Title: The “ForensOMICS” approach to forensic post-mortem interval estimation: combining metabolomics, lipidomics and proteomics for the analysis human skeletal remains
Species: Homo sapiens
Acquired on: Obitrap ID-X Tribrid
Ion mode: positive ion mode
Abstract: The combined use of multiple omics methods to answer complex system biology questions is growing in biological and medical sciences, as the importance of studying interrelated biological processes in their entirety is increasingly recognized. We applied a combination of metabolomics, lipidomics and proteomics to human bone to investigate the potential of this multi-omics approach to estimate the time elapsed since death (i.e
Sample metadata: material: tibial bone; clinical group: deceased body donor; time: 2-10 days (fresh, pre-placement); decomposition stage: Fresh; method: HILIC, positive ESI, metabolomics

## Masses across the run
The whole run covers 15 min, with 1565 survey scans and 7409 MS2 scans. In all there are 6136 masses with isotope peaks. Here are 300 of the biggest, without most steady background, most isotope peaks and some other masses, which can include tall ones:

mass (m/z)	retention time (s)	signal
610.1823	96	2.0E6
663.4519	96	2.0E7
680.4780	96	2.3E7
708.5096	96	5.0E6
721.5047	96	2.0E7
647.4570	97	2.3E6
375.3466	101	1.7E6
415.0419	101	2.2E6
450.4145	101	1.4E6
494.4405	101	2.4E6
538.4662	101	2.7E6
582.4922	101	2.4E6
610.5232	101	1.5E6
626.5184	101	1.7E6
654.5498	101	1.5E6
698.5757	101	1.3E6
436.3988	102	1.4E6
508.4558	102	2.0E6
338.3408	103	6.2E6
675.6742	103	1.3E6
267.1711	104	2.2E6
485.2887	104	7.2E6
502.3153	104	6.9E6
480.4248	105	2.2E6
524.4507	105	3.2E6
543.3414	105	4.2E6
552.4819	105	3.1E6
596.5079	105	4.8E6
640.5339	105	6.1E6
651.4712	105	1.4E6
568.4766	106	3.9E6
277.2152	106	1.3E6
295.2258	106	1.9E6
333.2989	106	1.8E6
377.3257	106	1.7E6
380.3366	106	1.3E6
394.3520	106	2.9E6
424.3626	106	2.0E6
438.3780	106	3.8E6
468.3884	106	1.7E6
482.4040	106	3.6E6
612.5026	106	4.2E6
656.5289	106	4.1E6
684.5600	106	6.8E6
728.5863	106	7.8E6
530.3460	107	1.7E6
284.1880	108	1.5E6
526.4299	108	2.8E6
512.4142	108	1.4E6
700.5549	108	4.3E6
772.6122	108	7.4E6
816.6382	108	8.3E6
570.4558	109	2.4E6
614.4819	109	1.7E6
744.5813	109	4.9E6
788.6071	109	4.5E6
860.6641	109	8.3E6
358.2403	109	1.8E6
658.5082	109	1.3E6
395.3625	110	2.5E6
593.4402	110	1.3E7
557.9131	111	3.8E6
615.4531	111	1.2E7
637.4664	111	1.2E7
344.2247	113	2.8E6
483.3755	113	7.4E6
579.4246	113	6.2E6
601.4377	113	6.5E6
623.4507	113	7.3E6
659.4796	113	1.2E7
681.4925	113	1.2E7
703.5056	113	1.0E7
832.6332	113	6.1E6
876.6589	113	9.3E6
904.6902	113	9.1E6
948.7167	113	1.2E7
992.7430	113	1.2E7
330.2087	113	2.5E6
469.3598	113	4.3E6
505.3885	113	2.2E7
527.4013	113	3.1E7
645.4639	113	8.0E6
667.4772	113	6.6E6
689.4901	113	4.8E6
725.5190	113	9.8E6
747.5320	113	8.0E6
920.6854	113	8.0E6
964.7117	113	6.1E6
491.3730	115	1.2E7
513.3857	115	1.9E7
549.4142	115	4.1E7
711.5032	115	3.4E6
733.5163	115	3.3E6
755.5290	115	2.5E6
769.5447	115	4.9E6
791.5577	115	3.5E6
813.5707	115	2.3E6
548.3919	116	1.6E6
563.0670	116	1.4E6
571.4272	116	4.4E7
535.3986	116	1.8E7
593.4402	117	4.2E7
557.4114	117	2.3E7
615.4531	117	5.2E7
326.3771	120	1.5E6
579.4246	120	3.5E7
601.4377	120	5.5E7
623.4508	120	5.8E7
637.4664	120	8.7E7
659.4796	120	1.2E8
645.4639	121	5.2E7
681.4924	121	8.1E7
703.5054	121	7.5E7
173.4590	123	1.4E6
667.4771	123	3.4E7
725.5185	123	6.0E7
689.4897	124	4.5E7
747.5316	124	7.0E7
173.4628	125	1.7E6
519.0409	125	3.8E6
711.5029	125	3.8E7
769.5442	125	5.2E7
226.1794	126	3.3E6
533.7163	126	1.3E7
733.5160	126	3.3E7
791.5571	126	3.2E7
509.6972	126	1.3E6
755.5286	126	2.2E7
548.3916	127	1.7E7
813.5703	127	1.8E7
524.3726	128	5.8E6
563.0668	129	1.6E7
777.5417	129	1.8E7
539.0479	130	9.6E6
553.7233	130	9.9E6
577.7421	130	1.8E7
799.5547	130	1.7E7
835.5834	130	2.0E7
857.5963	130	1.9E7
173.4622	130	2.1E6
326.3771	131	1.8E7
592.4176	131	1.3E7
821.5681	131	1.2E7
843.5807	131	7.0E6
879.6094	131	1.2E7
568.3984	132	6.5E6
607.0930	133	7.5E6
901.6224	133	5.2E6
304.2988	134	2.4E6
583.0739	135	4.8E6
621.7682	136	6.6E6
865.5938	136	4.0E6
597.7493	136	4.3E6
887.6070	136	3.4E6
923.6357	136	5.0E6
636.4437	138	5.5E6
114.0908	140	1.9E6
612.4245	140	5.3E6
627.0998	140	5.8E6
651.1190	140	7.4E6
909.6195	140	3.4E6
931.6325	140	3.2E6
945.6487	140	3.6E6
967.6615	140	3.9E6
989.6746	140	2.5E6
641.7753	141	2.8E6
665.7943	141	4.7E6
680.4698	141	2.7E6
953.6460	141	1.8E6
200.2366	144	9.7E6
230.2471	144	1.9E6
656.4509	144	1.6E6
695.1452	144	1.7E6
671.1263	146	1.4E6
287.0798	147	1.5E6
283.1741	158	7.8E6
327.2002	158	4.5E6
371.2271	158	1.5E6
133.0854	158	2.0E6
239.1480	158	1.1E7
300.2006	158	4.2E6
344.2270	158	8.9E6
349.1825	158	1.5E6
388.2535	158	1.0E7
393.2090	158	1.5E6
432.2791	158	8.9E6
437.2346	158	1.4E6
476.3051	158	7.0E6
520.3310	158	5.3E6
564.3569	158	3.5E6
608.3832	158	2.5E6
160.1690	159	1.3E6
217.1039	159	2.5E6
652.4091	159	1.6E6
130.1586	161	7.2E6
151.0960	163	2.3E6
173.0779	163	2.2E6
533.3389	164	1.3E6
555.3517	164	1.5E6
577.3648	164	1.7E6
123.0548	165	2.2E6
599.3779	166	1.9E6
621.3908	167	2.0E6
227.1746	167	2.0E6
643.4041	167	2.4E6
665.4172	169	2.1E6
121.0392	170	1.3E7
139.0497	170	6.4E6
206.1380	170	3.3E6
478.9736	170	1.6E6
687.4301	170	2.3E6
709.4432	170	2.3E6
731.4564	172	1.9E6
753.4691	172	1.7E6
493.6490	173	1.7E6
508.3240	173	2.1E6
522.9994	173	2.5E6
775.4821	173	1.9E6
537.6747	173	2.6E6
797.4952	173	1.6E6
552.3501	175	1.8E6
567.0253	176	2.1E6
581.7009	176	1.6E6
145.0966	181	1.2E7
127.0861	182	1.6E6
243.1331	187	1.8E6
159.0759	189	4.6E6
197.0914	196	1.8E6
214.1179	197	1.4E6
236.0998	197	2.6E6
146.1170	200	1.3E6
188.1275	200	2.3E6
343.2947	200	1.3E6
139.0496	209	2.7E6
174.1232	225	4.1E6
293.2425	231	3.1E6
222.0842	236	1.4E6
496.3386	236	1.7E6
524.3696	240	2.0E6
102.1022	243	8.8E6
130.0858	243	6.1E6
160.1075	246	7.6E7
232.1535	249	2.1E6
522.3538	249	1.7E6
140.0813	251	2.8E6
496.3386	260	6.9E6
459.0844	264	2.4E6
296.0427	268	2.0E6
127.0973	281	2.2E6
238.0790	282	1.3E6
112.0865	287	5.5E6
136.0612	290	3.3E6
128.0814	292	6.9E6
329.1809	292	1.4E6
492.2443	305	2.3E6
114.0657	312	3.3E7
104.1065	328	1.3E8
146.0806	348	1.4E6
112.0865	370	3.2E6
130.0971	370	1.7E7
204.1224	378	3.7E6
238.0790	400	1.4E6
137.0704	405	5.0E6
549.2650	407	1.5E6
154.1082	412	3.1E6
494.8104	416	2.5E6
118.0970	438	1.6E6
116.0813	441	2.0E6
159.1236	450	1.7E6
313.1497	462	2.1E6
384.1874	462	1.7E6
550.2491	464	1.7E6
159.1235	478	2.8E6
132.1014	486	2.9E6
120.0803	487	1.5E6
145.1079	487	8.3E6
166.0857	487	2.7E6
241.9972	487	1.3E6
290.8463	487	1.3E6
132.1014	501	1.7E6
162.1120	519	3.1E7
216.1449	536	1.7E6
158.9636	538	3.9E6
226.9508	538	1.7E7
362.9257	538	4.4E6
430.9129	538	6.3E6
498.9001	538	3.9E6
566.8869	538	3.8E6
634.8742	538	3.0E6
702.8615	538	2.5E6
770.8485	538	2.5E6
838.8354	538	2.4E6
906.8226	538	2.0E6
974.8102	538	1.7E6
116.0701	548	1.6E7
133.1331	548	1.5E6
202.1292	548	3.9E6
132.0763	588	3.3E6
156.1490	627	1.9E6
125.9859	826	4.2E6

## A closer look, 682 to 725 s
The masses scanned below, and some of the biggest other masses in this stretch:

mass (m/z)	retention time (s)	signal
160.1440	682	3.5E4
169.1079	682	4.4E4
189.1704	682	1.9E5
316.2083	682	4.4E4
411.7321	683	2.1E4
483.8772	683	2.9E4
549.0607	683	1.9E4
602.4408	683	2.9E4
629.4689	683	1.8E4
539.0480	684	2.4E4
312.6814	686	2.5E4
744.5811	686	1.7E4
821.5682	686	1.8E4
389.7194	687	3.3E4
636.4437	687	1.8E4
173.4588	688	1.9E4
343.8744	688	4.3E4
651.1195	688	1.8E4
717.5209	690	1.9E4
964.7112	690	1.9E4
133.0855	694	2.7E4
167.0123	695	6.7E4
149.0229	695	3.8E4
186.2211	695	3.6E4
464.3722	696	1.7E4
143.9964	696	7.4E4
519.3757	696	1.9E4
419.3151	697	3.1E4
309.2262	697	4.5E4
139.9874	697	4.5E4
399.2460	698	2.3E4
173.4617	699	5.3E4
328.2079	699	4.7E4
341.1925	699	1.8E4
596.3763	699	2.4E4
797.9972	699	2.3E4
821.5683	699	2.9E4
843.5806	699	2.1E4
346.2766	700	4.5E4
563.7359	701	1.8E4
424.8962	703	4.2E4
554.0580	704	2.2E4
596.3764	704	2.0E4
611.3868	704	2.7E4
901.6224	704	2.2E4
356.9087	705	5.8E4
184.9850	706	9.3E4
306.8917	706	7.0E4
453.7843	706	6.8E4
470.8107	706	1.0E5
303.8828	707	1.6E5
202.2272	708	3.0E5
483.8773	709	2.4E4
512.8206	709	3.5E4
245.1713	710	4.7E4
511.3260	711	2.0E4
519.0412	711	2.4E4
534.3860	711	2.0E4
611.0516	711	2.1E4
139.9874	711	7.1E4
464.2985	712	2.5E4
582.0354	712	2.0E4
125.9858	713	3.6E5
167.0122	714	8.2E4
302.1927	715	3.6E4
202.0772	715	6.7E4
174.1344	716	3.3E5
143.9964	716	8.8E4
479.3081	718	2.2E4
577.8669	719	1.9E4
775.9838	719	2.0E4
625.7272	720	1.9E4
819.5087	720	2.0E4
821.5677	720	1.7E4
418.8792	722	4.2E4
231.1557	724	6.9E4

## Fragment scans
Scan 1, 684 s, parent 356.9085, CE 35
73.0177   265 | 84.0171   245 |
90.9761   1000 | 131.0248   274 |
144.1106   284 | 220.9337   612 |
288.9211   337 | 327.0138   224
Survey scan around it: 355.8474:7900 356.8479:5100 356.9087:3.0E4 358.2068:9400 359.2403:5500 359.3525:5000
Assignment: Reads as inorganic or metal-containing ion. This scan alone may not settle the call. Estimated probability 0.78.

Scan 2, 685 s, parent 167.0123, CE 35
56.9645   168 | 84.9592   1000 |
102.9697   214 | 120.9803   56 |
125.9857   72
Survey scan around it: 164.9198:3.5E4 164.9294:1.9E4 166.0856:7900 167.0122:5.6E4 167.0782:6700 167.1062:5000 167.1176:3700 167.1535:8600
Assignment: Reads as inorganic or metal-containing ion. Estimated probability 0.80.

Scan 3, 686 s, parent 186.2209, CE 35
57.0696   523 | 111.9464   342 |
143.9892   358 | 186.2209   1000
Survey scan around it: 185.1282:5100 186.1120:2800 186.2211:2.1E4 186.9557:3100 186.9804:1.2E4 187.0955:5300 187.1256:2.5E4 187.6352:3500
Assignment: The ion is C12H28N+.

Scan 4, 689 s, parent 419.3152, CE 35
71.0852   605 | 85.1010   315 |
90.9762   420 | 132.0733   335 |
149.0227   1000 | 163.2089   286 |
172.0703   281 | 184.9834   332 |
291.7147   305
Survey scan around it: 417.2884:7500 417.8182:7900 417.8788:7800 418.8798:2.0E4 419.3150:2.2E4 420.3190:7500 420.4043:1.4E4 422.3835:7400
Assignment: Likely formula C26H42O4 ([M+H]+, ion C26H43O4+). Much of the strong signal is not assigned to this ion.

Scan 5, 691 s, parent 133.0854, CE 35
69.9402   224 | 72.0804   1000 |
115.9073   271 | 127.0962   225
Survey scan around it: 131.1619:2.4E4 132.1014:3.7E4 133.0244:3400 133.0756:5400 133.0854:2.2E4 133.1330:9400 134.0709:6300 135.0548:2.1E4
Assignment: Likely formula C6H12O3 ([M+H]+, ion C6H13O3+). Much of the strong signal is not assigned to this ion.

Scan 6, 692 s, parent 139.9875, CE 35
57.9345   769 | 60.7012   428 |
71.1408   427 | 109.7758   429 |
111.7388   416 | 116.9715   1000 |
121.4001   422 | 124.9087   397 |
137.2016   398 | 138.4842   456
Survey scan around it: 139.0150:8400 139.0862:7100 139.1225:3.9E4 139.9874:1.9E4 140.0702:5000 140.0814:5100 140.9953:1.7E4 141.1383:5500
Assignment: Reads as inorganic or metal-containing ion. This scan alone may not settle the call. Estimated probability 0.78.

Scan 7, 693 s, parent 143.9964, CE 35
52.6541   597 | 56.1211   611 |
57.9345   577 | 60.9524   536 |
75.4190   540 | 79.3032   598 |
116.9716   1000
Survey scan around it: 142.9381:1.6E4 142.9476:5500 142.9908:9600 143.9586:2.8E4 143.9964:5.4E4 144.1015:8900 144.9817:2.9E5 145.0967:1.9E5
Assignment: Reads as inorganic or metal-containing ion. This scan alone may not settle the call. Estimated probability 0.78.

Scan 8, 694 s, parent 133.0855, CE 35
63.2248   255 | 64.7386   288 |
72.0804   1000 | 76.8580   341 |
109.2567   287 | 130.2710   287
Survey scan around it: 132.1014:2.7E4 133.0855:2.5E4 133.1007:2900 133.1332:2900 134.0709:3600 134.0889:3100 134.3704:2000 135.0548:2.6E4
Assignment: The ion is C6H13O3+. This scan alone may not settle the call. Much of the strong signal is not assigned to this ion.

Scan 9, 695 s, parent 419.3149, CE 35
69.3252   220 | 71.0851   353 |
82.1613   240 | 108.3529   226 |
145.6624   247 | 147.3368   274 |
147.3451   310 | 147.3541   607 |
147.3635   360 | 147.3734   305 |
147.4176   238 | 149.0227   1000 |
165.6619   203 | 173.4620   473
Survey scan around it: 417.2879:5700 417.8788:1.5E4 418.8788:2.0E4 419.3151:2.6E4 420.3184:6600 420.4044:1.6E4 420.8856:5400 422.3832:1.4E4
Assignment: The ion is C26H43O4+. This scan alone may not settle the call. Much of the strong signal is not assigned to this ion.

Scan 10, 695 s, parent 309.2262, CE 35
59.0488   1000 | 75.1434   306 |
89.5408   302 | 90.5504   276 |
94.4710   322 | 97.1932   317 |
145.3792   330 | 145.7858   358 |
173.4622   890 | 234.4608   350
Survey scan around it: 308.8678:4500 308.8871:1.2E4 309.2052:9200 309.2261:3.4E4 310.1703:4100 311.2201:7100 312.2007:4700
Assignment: Tentative composition C15H33O6+. This scan alone may not settle the call. Much of the strong signal is not assigned to this ion.

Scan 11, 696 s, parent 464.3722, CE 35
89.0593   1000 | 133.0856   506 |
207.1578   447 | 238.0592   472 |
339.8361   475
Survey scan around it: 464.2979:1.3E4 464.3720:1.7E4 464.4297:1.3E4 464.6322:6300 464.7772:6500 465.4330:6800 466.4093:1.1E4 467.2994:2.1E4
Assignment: The ion is C28H50NO4+. Estimated probability 0.92.
Peak formulas, by exact mass:
- 207.1578 = C10H23O4+

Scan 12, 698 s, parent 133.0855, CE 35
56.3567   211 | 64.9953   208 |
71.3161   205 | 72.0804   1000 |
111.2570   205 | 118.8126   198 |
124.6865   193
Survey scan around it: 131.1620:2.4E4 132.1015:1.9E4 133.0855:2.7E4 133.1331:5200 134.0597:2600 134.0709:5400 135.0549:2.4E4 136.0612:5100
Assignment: The ion is C6H13O3+. This scan alone may not settle the call. Much of the strong signal is not assigned to this ion.

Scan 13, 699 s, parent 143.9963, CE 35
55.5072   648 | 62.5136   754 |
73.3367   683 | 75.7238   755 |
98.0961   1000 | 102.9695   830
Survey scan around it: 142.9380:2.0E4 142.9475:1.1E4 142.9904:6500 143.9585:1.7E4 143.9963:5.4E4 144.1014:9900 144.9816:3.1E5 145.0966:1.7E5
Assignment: Reads as inorganic or metal-containing ion. This scan alone may not settle the call. Estimated probability 0.78.

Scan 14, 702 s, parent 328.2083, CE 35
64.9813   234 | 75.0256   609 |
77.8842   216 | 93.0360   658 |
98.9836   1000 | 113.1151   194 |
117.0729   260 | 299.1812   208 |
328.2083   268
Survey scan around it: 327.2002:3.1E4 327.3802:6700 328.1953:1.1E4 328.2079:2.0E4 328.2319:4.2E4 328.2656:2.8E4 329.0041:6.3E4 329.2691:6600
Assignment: The ion is C13H26N7O3+. This scan alone may not settle the call. Much of the strong signal is not assigned to this ion. The spectrum may be mixed.

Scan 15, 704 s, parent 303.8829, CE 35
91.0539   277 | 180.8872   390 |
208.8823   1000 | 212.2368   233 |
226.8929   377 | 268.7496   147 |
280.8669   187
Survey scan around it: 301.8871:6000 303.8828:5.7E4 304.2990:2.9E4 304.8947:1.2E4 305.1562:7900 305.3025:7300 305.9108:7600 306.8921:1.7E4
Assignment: Reads as inorganic or metal-containing ion. Estimated probability 0.80.

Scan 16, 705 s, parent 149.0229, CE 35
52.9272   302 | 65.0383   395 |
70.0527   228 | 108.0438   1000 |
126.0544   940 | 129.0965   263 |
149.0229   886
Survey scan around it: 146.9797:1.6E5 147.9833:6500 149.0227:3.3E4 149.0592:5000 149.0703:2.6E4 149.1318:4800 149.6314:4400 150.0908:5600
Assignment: The ion is C8H5O3+. This scan alone may not settle the call. Much of the strong signal is not assigned to this ion. The spectrum may be mixed.

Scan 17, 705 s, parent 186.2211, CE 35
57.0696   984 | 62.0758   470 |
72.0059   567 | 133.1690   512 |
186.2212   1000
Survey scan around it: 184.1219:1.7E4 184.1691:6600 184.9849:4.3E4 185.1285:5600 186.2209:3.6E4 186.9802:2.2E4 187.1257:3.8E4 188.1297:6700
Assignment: The ion is C12H28N+.

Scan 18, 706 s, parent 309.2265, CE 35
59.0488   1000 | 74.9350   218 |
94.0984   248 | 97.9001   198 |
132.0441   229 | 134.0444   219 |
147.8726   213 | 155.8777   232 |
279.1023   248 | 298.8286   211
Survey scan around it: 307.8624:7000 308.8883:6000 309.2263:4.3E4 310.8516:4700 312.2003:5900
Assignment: Tentative composition C15H33O6+. This scan alone may not settle the call. Much of the strong signal is not assigned to this ion.

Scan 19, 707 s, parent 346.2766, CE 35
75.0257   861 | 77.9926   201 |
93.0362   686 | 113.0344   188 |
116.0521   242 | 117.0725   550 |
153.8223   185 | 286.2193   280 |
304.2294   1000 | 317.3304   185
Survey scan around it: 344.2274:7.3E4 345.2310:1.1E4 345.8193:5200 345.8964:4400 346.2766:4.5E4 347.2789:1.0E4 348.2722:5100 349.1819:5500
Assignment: Tentative composition C19H40NO2S+. This scan alone may not settle the call. Estimated probability 0.78.
Peak formulas, by exact mass:
- 75.0257 = C3H7S+
- 93.0362 = C3H9OS+
- 116.0521 = C5H10NS+
- 117.0725 = C6H13S+
- 286.2193 = C16H32NOS+ (loss of C3H8O)
- 304.2294 = C16H34NO2S+ (loss of C3H6)

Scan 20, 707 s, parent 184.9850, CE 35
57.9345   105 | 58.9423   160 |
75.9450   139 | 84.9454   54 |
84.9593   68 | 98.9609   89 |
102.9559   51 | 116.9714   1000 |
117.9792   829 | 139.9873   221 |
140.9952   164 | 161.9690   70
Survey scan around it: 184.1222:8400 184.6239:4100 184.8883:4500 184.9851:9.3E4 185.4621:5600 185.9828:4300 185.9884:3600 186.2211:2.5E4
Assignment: Reads as inorganic or metal-containing ion. Estimated probability 0.80.

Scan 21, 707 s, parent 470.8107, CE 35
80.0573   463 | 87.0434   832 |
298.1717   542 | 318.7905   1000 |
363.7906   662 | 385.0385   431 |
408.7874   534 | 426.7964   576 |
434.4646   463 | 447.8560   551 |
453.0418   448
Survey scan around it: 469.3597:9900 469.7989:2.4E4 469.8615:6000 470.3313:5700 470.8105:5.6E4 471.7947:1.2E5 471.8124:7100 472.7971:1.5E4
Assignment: Reads as inorganic or metal-containing ion. This scan alone may not settle the call. Estimated probability 0.78.

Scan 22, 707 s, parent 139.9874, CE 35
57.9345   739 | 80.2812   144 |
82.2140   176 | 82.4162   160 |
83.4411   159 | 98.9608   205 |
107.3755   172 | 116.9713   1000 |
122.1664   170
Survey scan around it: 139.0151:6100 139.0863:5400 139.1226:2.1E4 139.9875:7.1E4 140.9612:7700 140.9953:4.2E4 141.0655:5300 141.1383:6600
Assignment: Reads as inorganic or metal-containing ion. Estimated probability 0.80.

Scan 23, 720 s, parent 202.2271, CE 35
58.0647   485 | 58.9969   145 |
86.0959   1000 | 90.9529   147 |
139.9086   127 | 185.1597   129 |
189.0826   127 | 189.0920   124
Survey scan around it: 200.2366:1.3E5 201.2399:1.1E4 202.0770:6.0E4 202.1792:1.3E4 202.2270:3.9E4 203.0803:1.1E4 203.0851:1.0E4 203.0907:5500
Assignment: Tentative composition C11H28N3+. Estimated probability 0.78. Likely class: Organonitrogen compounds. The spectrum may be mixed.
Structure candidates for C11H27N3 [M+H]+, most likely first:
- 2,6,10-Trimethyl-2,6,10-triazaundecane, CN(C)CCCN(C)CCCN(C)C: 0.47
- N-ethyl-n-[3-(propylamino)propyl]propane-1,3-diamine, CCCNCCCNCCCNCC: 0.04
- other: 0.49
Peak formulas, by exact mass:
- 58.0647 = C3H8N+
- 86.0959 = C5H12N+

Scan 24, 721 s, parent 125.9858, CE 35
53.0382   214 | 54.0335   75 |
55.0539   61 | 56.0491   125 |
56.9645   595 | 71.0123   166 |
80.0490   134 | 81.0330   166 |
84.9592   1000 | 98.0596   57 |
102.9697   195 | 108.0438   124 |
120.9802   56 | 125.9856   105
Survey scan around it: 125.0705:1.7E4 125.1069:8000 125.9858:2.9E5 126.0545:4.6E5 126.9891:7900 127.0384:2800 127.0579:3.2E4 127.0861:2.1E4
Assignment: Reads as calcium adduct ion (CaC3H4NO2+). Estimated probability 0.65. The spectrum may be mixed.

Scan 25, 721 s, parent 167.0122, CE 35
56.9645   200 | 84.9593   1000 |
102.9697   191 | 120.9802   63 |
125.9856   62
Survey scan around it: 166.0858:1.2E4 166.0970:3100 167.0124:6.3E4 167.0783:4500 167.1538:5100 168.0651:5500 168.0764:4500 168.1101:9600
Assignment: Reads as inorganic or metal-containing ion. Estimated probability 0.80.

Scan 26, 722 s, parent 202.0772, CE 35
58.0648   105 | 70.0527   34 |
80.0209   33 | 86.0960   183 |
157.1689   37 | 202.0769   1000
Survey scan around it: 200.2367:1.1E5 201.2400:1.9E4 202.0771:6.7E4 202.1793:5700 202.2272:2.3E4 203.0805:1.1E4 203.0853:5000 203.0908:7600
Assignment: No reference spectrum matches. No confident formula.

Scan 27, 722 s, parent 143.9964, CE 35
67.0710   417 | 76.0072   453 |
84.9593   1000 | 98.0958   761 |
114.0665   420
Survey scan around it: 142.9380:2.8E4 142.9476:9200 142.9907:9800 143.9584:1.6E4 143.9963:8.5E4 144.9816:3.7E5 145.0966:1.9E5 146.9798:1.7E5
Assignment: Reads as inorganic or metal-containing ion. This scan alone may not settle the call. Estimated probability 0.78.

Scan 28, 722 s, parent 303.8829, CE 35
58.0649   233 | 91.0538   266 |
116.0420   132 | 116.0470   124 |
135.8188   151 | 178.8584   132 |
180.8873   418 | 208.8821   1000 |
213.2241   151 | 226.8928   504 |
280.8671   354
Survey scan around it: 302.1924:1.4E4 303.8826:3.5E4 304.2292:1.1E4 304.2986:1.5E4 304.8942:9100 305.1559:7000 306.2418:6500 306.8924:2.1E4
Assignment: Reads as inorganic or metal-containing ion. Estimated probability 0.80.

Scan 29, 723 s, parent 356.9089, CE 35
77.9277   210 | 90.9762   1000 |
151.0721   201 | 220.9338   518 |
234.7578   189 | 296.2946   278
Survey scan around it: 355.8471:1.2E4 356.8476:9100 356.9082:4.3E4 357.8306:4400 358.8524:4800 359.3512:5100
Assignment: Reads as inorganic or metal-containing ion. Estimated probability 0.65.

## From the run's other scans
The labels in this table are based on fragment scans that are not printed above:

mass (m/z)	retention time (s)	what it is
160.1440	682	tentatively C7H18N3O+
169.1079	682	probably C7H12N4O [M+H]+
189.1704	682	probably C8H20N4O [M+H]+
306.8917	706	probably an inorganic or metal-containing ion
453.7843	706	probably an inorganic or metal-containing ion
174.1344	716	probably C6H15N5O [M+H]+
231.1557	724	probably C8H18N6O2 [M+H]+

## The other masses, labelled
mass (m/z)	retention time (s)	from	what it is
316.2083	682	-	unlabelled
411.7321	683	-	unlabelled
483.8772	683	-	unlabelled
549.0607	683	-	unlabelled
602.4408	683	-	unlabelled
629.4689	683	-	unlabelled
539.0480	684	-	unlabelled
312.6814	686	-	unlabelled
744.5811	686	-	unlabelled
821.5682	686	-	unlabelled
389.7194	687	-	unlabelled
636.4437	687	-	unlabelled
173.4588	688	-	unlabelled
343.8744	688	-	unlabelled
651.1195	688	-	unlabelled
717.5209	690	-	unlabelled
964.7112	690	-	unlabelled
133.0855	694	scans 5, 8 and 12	probably C6H12O3 [M+H]+ (the spectrum may be mixed)
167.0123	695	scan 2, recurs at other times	probably an inorganic or metal-containing ion (perhaps background, or a peak's tail)
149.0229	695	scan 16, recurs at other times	probably C8H5O3+ (the spectrum may be mixed) (perhaps background, or a peak's tail)
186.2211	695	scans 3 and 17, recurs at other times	probably C12H28N+ (perhaps background, or a peak's tail)
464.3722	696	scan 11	C28H50NO4+
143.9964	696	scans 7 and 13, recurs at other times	probably an inorganic or metal-containing ion (perhaps background, or a peak's tail)
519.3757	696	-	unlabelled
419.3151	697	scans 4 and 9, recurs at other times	probably C26H42O4 [M+H]+ (the spectrum may be mixed) (perhaps background, or a peak's tail)
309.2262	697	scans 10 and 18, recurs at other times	tentatively C15H33O6+ (the spectrum may be mixed) (perhaps background, or a peak's tail)
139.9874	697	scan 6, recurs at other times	probably an inorganic or metal-containing ion (perhaps background, or a peak's tail)
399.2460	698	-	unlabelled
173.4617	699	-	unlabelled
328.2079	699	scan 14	probably C13H26N7O3+ (the spectrum may be mixed)
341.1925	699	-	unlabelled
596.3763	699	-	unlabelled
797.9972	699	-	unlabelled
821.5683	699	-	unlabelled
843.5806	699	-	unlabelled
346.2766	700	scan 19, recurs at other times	tentatively C19H40NO2S+ (perhaps background, or a peak's tail)
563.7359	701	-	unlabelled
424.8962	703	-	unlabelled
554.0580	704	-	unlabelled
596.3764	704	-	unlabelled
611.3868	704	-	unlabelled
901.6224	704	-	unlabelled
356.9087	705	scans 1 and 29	probably an inorganic or metal-containing ion
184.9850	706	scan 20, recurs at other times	probably an inorganic or metal-containing ion (perhaps background, or a peak's tail)
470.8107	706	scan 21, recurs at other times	probably an inorganic or metal-containing ion (perhaps background, or a peak's tail)
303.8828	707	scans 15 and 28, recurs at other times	probably an inorganic or metal-containing ion (perhaps background, or a peak's tail)
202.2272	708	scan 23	tentatively C11H28N3+ (the spectrum may be mixed)
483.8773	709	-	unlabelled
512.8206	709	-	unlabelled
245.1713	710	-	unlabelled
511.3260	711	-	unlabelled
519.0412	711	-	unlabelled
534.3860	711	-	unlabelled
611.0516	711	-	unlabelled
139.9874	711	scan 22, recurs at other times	probably an inorganic or metal-containing ion (perhaps background, or a peak's tail)
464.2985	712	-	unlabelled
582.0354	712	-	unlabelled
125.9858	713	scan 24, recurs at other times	probably a calcium adduct ion (perhaps background, or a peak's tail)
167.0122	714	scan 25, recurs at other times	probably an inorganic or metal-containing ion (perhaps background, or a peak's tail)
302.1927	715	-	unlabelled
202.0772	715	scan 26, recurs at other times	unlabelled (perhaps background, or a peak's tail)
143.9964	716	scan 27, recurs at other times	probably an inorganic or metal-containing ion (perhaps background, or a peak's tail)
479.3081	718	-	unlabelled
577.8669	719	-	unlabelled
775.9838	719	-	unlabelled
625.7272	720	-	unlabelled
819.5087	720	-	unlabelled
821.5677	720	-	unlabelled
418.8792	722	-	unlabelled